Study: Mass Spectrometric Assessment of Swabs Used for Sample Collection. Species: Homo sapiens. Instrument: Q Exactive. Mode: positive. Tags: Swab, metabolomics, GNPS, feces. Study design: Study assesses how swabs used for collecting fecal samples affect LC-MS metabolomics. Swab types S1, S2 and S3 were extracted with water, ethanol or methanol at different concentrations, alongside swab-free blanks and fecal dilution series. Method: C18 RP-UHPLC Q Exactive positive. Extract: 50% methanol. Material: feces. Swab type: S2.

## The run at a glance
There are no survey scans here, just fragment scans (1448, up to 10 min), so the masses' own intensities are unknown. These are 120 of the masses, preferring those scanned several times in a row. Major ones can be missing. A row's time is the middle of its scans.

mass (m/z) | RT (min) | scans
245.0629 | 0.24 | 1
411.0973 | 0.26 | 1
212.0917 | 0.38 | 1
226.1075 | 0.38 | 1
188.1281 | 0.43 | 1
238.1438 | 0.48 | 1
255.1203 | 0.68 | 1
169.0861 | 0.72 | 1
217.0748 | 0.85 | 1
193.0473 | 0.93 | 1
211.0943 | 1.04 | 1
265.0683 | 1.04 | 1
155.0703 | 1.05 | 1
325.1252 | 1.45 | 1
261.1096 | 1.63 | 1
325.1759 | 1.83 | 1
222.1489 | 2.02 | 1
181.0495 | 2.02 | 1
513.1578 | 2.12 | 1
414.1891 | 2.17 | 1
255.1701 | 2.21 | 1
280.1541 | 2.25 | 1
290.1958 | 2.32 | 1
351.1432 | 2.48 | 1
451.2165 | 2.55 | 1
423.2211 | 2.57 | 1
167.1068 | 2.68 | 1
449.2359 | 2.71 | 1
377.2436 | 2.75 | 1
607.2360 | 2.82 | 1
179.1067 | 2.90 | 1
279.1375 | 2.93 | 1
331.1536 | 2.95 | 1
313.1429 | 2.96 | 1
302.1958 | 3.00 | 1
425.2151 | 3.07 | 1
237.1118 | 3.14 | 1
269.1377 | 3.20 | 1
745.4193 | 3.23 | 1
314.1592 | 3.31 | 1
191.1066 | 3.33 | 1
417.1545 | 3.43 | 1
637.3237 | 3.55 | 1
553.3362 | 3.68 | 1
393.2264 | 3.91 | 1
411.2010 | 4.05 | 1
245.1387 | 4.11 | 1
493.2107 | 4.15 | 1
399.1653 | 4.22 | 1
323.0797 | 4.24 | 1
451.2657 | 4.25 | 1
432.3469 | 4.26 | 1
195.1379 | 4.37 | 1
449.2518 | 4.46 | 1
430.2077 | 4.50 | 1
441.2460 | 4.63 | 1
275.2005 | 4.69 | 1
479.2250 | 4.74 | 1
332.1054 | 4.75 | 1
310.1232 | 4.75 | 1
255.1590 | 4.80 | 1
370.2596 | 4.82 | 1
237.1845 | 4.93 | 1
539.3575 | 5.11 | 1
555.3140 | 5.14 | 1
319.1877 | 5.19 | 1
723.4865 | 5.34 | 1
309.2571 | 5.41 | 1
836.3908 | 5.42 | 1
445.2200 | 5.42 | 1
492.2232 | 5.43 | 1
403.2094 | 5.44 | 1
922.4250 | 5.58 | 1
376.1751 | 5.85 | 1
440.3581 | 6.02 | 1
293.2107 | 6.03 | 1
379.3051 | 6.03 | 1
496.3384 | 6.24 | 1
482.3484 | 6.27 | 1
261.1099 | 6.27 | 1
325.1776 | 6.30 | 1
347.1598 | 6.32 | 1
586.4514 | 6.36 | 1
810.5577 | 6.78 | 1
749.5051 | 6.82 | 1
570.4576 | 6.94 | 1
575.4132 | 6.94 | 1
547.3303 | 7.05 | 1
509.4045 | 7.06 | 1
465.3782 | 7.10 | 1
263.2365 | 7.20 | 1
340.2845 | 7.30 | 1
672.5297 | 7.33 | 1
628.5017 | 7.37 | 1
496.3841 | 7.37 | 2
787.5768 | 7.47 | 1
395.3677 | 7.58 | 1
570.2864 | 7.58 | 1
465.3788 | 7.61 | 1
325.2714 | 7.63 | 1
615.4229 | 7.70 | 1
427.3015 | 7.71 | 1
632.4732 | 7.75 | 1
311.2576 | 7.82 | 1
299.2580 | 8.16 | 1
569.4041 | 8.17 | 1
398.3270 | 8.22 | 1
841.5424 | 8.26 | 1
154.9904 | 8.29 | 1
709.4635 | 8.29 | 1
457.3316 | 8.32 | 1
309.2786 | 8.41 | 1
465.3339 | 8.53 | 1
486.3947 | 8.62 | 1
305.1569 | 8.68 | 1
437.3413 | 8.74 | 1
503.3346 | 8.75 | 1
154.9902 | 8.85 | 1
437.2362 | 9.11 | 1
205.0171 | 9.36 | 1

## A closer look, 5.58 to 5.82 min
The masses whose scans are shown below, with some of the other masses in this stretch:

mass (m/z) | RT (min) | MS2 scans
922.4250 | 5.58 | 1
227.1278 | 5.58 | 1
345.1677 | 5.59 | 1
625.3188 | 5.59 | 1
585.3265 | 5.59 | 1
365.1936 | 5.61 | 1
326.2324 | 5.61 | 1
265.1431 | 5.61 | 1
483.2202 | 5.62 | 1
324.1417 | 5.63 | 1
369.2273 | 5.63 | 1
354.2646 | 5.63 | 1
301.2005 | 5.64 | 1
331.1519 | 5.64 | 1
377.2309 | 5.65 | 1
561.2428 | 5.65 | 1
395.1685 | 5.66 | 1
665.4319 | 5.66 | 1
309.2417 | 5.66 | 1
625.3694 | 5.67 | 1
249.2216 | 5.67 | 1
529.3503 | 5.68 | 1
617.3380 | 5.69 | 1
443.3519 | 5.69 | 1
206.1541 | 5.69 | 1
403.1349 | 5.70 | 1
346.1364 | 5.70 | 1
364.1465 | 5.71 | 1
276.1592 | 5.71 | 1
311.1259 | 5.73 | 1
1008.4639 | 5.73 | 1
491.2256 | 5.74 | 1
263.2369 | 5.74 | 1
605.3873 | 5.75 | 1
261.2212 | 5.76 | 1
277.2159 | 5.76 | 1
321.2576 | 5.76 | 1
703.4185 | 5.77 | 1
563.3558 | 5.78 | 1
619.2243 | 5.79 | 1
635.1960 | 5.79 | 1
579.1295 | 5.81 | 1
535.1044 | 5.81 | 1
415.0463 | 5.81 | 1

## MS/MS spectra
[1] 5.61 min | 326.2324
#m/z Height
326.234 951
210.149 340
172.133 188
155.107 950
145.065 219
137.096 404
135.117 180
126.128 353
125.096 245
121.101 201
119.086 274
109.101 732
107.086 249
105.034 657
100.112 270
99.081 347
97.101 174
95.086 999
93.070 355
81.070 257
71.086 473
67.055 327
The ion is C18H32NO4+.
Peaks: 67.055: C5H7+ | 71.086: C5H11+ | 81.070: C6H9+ | 93.070: C7H9+ | 95.086: C7H11+ | 97.101: C7H13+ | 99.081: C6H11O+ | 100.112: C6H14N+ | 105.034: C7H5O+ | 107.086: C8H11+ | 109.101: C8H13+ | 119.086: C9H11+ | 121.101: C9H13+ | 125.096: C8H13O+ | 126.128: C8H16N+ | 135.117: C10H15+ (C8H17NO4 lost) | 137.096: C9H13O+ (C9H19NO3 lost) | 145.065: C10H9O+ | 155.107: C9H15O2+ (C9H17NO2 lost) | 172.133: C9H18NO2+ (C9H14O2 lost) | 210.149: C12H20NO2+ (C6H12O2 lost) | 326.234: precursor

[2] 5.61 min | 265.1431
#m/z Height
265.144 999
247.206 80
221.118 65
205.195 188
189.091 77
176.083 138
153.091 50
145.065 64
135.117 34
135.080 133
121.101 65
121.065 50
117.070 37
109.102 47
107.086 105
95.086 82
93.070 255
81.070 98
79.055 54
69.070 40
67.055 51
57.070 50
The ion is C15H21O4+.
Peaks: 57.070: C4H9+ | 67.055: C5H7+ (C10H14O4 lost) | 69.070: C5H9+ (C10H12O4 lost) | 79.055: C6H7+ (C9H14O4 lost) | 81.070: C6H9+ (C9H12O4 lost) | 93.070: C7H9+ (C8H12O4 lost) | 95.086: C7H11+ (C8H10O4 lost) | 107.086: C8H11+ (C7H10O4 lost) | 109.102: C8H13+ (C7H8O4 lost) | 117.070: C9H9+ (C6H12O4 lost) | 121.065: C8H9O+ (C7H12O3 lost) | 121.101: C9H13+ (C6H8O4 lost) | 135.080: C9H11O+ (C6H10O3 lost) | 135.117: C10H15+ (C5H6O4 lost) | 145.065: C10H9O+ (C5H12O3 lost) | 153.091: C9H13O2+ (C6H8O2 lost) | 176.083: C11H12O2+• | 189.091: C12H13O2+ (C3H8O2 lost) | 221.118: C13H17O3+ (C2H4O lost) | 265.144: precursor

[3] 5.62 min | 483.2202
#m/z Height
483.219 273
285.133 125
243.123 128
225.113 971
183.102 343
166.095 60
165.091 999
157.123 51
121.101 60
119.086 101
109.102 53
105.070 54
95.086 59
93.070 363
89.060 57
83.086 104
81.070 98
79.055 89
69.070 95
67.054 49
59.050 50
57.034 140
Tentative composition C22H36NaO10+. This ion alone may not settle the call.
Peaks: 57.034: C3H5O+ | 59.050: C3H7O+ | 67.054: C5H7+ | 69.070: C5H9+ | 79.055: C6H7+ | 81.070: C6H9+ | 83.086: C6H11+ | 89.060: C4H9O2+ | 93.070: C7H9+ | 95.086: C7H11+ | 105.070: C8H9+ | 109.102: C8H13+ | 119.086: C9H11+ | 121.101: C9H13+ | 157.123: C9H17O2+ | 165.091: C10H13O2+ | 183.102: C10H15O3+ | 225.113: C12H17O4+ | 243.123: C12H19O5+ | 285.133: C14H21O6+ (C8H15NaO4 lost) | 483.219: precursor

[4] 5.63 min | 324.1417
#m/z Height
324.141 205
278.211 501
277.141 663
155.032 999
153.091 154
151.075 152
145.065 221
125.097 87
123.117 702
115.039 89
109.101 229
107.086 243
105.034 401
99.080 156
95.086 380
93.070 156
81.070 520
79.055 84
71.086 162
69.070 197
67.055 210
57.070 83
Likely formula C14H23NO6 ([M+Na]+, ion C14H23NNaO6+).
Peaks: 57.070: C4H9+ | 67.055: C5H7+ | 69.070: C5H9+ | 71.086: C5H11+ | 79.055: C6H7+ | 81.070: C6H9+ | 93.070: C7H9+ | 95.086: C7H11+ | 99.080: C6H11O+ | 105.034: C7H5O+ | 107.086: C8H11+ | 109.101: C8H13+ | 115.039: C5H7O3+ | 123.117: C9H15+ | 125.097: C8H13O+ (C6H10NNaO5 lost) | 145.065: C10H9O+ | 151.075: C9H11O2+ (C5H12NNaO4 lost) | 153.091: C9H13O2+ (C5H10NNaO4 lost) | 155.032: C5H8NaO4+ (C9H15NO2 lost) | 324.141: precursor

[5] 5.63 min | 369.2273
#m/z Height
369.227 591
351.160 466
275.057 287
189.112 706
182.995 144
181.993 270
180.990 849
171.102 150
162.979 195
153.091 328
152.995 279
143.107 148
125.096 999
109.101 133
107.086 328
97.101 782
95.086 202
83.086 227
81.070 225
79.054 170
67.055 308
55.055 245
Tentative composition C20H33O6+. This ion alone may not settle the call.
Peaks: 55.055: C4H7+ | 67.055: C5H7+ | 79.054: C6H7+ | 81.070: C6H9+ | 83.086: C6H11+ | 95.086: C7H11+ | 97.101: C7H13+ | 107.086: C8H11+ | 109.101: C8H13+ | 125.096: C8H13O+ | 143.107: C8H15O2+ | 153.091: C9H13O2+ | 171.102: C9H15O3+ (C11H18O3 lost) | 189.112: C9H17O4+ (C11H16O2 lost) | 369.227: precursor

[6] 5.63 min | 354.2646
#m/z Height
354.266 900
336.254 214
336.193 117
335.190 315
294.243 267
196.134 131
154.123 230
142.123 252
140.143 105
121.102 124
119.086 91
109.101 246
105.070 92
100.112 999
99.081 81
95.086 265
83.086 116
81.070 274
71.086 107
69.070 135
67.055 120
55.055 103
The ion is C20H36NO4+.
Peaks: 55.055: C4H7+ | 67.055: C5H7+ | 69.070: C5H9+ | 71.086: C5H11+ | 81.070: C6H9+ | 83.086: C6H11+ | 95.086: C7H11+ | 99.081: C6H11O+ | 100.112: C6H14N+ | 105.070: C8H9+ | 109.101: C8H13+ | 119.086: C9H11+ | 121.102: C9H13+ | 140.143: C9H18N+ | 142.123: C8H16NO+ | 154.123: C9H16NO+ | 196.134: C11H18NO2+ (C9H18O2 lost) | 294.243: C18H32NO2+ (C2H4O2 lost) | 336.254: C20H34NO3+ (H2O lost) | 354.266: precursor

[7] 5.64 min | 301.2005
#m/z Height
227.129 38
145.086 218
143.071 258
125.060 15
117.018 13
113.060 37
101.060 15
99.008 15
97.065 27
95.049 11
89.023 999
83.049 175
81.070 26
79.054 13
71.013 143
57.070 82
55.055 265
The ion is C16H29O5+. Class: Fatty Acyls.
Peaks: 55.055: C4H7+ | 57.070: C4H9+ | 71.013: C3H3O2+ | 83.049: C5H7O+ | 89.023: C3H5O3+ | 143.071: C7H11O3+ (C9H18O2 lost) | 145.086: C7H13O3+ (C9H16O2 lost)
Candidates for C16H28O5 [M+H]+, with the chance of each: 7% C=C(C)COC(CC(=O)OCCCC)C(=O)OCCCC (in silico) | 3% C=CCCOC(CC(=O)OCCCC)C(=O)OCCCC (in silico) | 90% other

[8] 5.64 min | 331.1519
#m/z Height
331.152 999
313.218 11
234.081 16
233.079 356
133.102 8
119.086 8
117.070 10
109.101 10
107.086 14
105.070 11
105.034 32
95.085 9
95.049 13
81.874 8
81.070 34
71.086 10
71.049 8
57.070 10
Likely formula C17H24O5 ([M+Na]+, ion C17H24NaO5+).
Peaks: 81.070: C6H9+ | 105.034: C7H5O+ | 233.079: C11H14NaO4+ (C6H10O lost) | 331.152: precursor

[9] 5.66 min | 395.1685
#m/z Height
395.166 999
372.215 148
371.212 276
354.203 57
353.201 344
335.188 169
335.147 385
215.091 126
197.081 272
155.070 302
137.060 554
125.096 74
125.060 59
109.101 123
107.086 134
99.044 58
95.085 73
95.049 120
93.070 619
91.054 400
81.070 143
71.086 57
Likely formula C18H28O8 ([M+Na]+, ion C18H28NaO8+).
Peaks: 71.086: C5H11+ | 81.070: C6H9+ | 91.054: C7H7+ | 93.070: C7H9+ | 95.049: C6H7O+ | 95.085: C7H11+ | 99.044: C5H7O2+ | 107.086: C8H11+ | 109.101: C8H13+ | 125.060: C7H9O2+ | 125.096: C8H13O+ | 137.060: C8H9O2+ | 155.070: C8H11O3+ | 197.081: C10H13O4+ (C8H15NaO4 lost) | 215.091: C10H15O5+ (C8H13NaO3 lost) | 335.147: C16H24NaO6+ (C2H4O2 lost) | 395.166: precursor

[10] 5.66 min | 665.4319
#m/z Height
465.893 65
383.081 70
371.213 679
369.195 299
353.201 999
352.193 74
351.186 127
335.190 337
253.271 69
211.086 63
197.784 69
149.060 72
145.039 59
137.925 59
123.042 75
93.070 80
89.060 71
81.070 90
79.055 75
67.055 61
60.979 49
Low-mass fragments fit 93.070 C7H9+, 89.060 C4H9O2+, 81.070 C6H9+, 79.055 C6H7+, 67.055 C5H7+.

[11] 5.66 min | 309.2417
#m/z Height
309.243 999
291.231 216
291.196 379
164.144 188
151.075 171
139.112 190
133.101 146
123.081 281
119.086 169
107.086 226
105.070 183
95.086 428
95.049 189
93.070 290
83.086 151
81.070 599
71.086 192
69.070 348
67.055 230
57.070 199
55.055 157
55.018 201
The ion is C19H33O3+.
Peaks: 55.018: C3H3O+ | 55.055: C4H7+ | 57.070: C4H9+ | 67.055: C5H7+ | 69.070: C5H9+ | 71.086: C5H11+ | 81.070: C6H9+ | 83.086: C6H11+ | 93.070: C7H9+ | 95.049: C6H7O+ | 95.086: C7H11+ | 105.070: C8H9+ | 107.086: C8H11+ | 119.086: C9H11+ (C10H22O3 lost) | 123.081: C8H11O+ (C11H22O2 lost) | 133.101: C10H13+ (C9H20O3 lost) | 139.112: C9H15O+ (C10H18O2 lost) | 151.075: C9H11O2+ (C10H22O lost) | 291.231: C19H31O2+ (H2O lost) | 309.243: precursor
Candidates for C19H32O3 [M+H]+, with the chance of each: 23% 7-(5-hexyl-3,4-dimethylfuran-2-yl)heptanoic acid, CCCCCCc1oc(CCCCCCC(=O)O)c(C)c1C | 3% 8-(3,4-dimethyl-5-pentylfuran-2-yl)octanoic acid, CCCCCc1oc(CCCCCCCC(=O)O)c(C)c1C | 74% other

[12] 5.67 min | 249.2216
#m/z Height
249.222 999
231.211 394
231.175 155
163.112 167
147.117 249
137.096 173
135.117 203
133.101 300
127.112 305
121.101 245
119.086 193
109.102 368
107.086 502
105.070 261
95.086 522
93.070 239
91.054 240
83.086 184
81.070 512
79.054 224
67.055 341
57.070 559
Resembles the [M+H-H2O]+ spectrum of FA 16:1 (m/z 237.2213); the precursor differs by +C. That gives C17H29O+. The scaffold is a hypothesis.
Peaks: 57.070: C4H9+ (C13H20O lost) | 67.055: C5H7+ (C12H22O lost) | 79.054: C6H7+ (C11H22O lost) | 81.070: C6H9+ (C11H20O lost) | 83.086: C6H11+ (C11H18O lost) | 91.054: C7H7+ (C10H22O lost) | 93.070: C7H9+ (C10H20O lost) | 95.086: C7H11+ (C10H18O lost) | 105.070: C8H9+ (C9H20O lost) | 107.086: C8H11+ (C9H18O lost) | 109.102: C8H13+ (C9H16O lost) | 119.086: C9H11+ (C8H18O lost) | 121.101: C9H13+ (C8H16O lost) | 127.112: C8H15O+ (C9H14 lost) | 133.101: C10H13+ (C7H16O lost) | 135.117: C10H15+ (C7H14O lost) | 137.096: C9H13O+ (C8H16 lost) | 147.117: C11H15+ (C6H14O lost) | 231.211: C17H27+ (H2O lost) | 249.222: precursor

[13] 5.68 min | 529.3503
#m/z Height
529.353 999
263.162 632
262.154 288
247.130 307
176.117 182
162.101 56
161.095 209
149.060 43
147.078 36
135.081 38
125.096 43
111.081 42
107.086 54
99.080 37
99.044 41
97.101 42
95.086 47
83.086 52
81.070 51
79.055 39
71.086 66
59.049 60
Low-mass fragments fit 135.081 C9H11O+, 125.096 C8H13O+, 111.081 C7H11O+, 107.086 C8H11+, 99.080 C6H11O+, 99.044 C5H7O2+, 97.101 C7H13+, 95.086 C7H11+, 83.086 C6H11+, 81.070 C6H9+, 79.055 C6H7+, 71.086 C5H11+, 59.049 C3H7O+. Ranked ion formulas (unconfirmed): C30H50NaO6+, score 0.09.

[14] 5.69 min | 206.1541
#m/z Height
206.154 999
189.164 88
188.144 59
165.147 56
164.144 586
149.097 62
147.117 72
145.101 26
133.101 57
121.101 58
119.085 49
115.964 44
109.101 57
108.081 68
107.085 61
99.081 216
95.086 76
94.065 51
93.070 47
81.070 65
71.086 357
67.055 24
The ion is C13H20NO+.
Peaks: 67.055: C5H7+ (C8H13NO lost) | 71.086: C5H11+ (C8H9NO lost) | 81.070: C6H9+ (C7H11NO lost) | 93.070: C7H9+ (C6H11NO lost) | 94.065: C6H8N+ (C7H12O lost) | 95.086: C7H11+ (C6H9NO lost) | 99.081: C6H11O+ (C7H9N lost) | 107.085: C8H11+ (C5H9NO lost) | 108.081: C7H10N+ (C6H10O lost) | 109.101: C8H13+ (C5H7NO lost) | 119.085: C9H11+ (C4H9NO lost) | 121.101: C9H13+ (C4H7NO lost) | 133.101: C10H13+ (C3H7NO lost) | 145.101: C11H13+ (C2H7NO lost) | 147.117: C11H15+ (C2H5NO lost) | 149.097: C10H13O+ (C3H7N lost) | 164.144: C11H18N+ (C2H2O lost) | 188.144: C13H18N+ (H2O lost) | 206.154: precursor

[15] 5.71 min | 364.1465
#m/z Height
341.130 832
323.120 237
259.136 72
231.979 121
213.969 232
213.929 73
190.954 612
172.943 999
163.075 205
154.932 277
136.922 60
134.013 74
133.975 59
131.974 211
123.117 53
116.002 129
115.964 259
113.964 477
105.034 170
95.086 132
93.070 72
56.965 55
Low-mass fragments fit 123.117 C9H15+, 95.086 C7H11+, 93.070 C7H9+.

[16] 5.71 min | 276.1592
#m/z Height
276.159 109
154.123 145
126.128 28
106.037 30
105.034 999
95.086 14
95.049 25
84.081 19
Likely formula C16H21NO3 ([M+H]+, ion C16H22NO3+).
Peaks: 105.034: C7H5O+ (C9H17NO2 lost) | 154.123: C9H16NO+ (C7H6O2 lost) | 276.159: precursor

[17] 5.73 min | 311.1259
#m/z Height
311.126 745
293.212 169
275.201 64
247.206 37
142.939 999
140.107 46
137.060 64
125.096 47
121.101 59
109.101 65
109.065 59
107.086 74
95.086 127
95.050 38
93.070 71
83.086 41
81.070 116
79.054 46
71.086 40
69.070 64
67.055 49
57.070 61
Low-mass fragments fit 121.101 C9H13+, 109.101 C8H13+, 109.065 C7H9O+, 107.086 C8H11+, 95.086 C7H11+, 93.070 C7H9+, 81.070 C6H9+, 69.070 C5H9+, 57.070 C4H9+.

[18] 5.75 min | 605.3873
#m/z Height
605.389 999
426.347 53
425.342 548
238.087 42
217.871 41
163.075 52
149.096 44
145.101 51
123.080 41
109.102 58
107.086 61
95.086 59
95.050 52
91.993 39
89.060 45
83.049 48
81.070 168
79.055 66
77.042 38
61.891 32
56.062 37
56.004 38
Low-mass fragments fit 145.101 C11H13+, 123.080 C8H11O+, 109.102 C8H13+, 107.086 C8H11+, 95.086 C7H11+, 95.050 C6H7O+, 89.060 C4H9O2+, 83.049 C5H7O+, 81.070 C6H9+, 79.055 C6H7+.

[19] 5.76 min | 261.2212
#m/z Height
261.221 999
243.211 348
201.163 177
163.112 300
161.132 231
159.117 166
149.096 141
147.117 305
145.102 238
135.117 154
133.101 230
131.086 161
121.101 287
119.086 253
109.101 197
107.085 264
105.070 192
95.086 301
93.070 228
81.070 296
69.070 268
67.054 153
The ion is C18H29O+.
Peaks: 67.054: C5H7+ (C13H22O lost) | 69.070: C5H9+ (C13H20O lost) | 81.070: C6H9+ (C12H20O lost) | 93.070: C7H9+ (C11H20O lost) | 95.086: C7H11+ (C11H18O lost) | 105.070: C8H9+ (C10H20O lost) | 107.085: C8H11+ (C10H18O lost) | 109.101: C8H13+ (C10H16O lost) | 119.086: C9H11+ (C9H18O lost) | 121.101: C9H13+ (C9H16O lost) | 131.086: C10H11+ (C8H18O lost) | 133.101: C10H13+ (C8H16O lost) | 135.117: C10H15+ (C8H14O lost) | 145.102: C11H13+ (C7H16O lost) | 147.117: C11H15+ (C7H14O lost) | 149.096: C10H13O+ (C8H16 lost) | 159.117: C12H15+ (C6H14O lost) | 161.132: C12H17+ (C6H12O lost) | 163.112: C11H15O+ (C7H14 lost) | 201.163: C15H21+ (C3H8O lost) | 243.211: C18H27+ (H2O lost) | 261.221: precursor

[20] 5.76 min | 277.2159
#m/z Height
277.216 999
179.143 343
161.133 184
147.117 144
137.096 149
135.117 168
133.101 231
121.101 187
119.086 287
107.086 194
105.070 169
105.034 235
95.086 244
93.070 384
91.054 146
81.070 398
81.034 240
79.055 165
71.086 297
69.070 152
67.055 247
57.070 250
The ion is C18H29O2+.
Peaks: 57.070: C4H9+ | 67.055: C5H7+ | 69.070: C5H9+ | 71.086: C5H11+ | 79.055: C6H7+ (C12H22O2 lost) | 81.034: C5H5O+ (C13H24O lost) | 81.070: C6H9+ (C12H20O2 lost) | 91.054: C7H7+ (C11H22O2 lost) | 93.070: C7H9+ (C11H20O2 lost) | 95.086: C7H11+ (C11H18O2 lost) | 105.034: C7H5O+ (C11H24O lost) | 105.070: C8H9+ (C10H20O2 lost) | 107.086: C8H11+ (C10H18O2 lost) | 119.086: C9H11+ (C9H18O2 lost) | 121.101: C9H13+ (C9H16O2 lost) | 133.101: C10H13+ (C8H16O2 lost) | 135.117: C10H15+ (C8H14O2 lost) | 137.096: C9H13O+ (C9H16O lost) | 147.117: C11H15+ (C7H14O2 lost) | 161.133: C12H17+ (C6H12O2 lost) | 179.143: C12H19O+ (C6H10O lost) | 277.216: precursor

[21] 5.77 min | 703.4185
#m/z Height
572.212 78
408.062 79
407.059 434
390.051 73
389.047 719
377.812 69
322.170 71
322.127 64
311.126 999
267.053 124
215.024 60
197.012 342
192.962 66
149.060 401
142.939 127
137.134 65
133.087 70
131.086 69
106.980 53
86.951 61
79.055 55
Low-mass fragments fit 131.086 C10H11+, 79.055 C6H7+.

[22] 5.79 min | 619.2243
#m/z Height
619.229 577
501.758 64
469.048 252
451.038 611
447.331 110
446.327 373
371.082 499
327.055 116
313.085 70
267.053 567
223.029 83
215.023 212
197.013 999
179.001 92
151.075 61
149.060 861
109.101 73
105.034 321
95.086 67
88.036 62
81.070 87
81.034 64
Low-mass fragments fit 109.101 C8H13+, 95.086 C7H11+, 81.070 C6H9+, 81.034 C5H5O+.

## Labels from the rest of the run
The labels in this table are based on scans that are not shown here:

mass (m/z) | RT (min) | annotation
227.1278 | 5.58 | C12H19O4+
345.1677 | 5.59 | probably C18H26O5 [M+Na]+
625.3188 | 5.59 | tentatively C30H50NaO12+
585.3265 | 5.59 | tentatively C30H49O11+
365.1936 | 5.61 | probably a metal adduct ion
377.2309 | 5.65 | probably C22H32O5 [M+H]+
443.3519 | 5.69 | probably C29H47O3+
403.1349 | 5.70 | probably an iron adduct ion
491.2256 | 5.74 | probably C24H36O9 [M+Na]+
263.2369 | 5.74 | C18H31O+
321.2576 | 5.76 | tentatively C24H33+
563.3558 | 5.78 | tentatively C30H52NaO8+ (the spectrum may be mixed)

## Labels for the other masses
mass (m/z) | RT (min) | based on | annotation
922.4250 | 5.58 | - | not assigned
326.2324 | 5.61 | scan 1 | C18H32NO4+
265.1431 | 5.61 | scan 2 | C15H21O4+
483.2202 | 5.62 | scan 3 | tentatively C22H36NaO10+
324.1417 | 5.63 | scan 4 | probably C14H23NO6 [M+Na]+
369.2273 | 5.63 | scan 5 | tentatively C20H33O6+
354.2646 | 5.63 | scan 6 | C20H36NO4+
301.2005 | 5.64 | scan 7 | C16H29O5+
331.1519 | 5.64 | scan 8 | probably C17H24O5 [M+Na]+
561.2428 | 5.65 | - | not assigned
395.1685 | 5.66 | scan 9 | probably C18H28O8 [M+Na]+
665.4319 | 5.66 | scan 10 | not assigned
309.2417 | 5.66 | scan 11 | C19H33O3+
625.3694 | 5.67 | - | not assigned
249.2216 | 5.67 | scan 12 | C17H29O+
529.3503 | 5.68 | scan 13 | not assigned
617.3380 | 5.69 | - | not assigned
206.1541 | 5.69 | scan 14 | C13H20NO+
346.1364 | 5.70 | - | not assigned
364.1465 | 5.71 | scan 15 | not assigned
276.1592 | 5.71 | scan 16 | probably C16H21NO3 [M+H]+
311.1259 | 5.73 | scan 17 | not assigned
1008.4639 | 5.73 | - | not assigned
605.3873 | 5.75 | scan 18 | not assigned
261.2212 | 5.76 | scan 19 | C18H29O+
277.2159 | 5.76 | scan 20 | C18H29O2+
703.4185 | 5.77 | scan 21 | not assigned
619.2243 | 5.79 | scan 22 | not assigned
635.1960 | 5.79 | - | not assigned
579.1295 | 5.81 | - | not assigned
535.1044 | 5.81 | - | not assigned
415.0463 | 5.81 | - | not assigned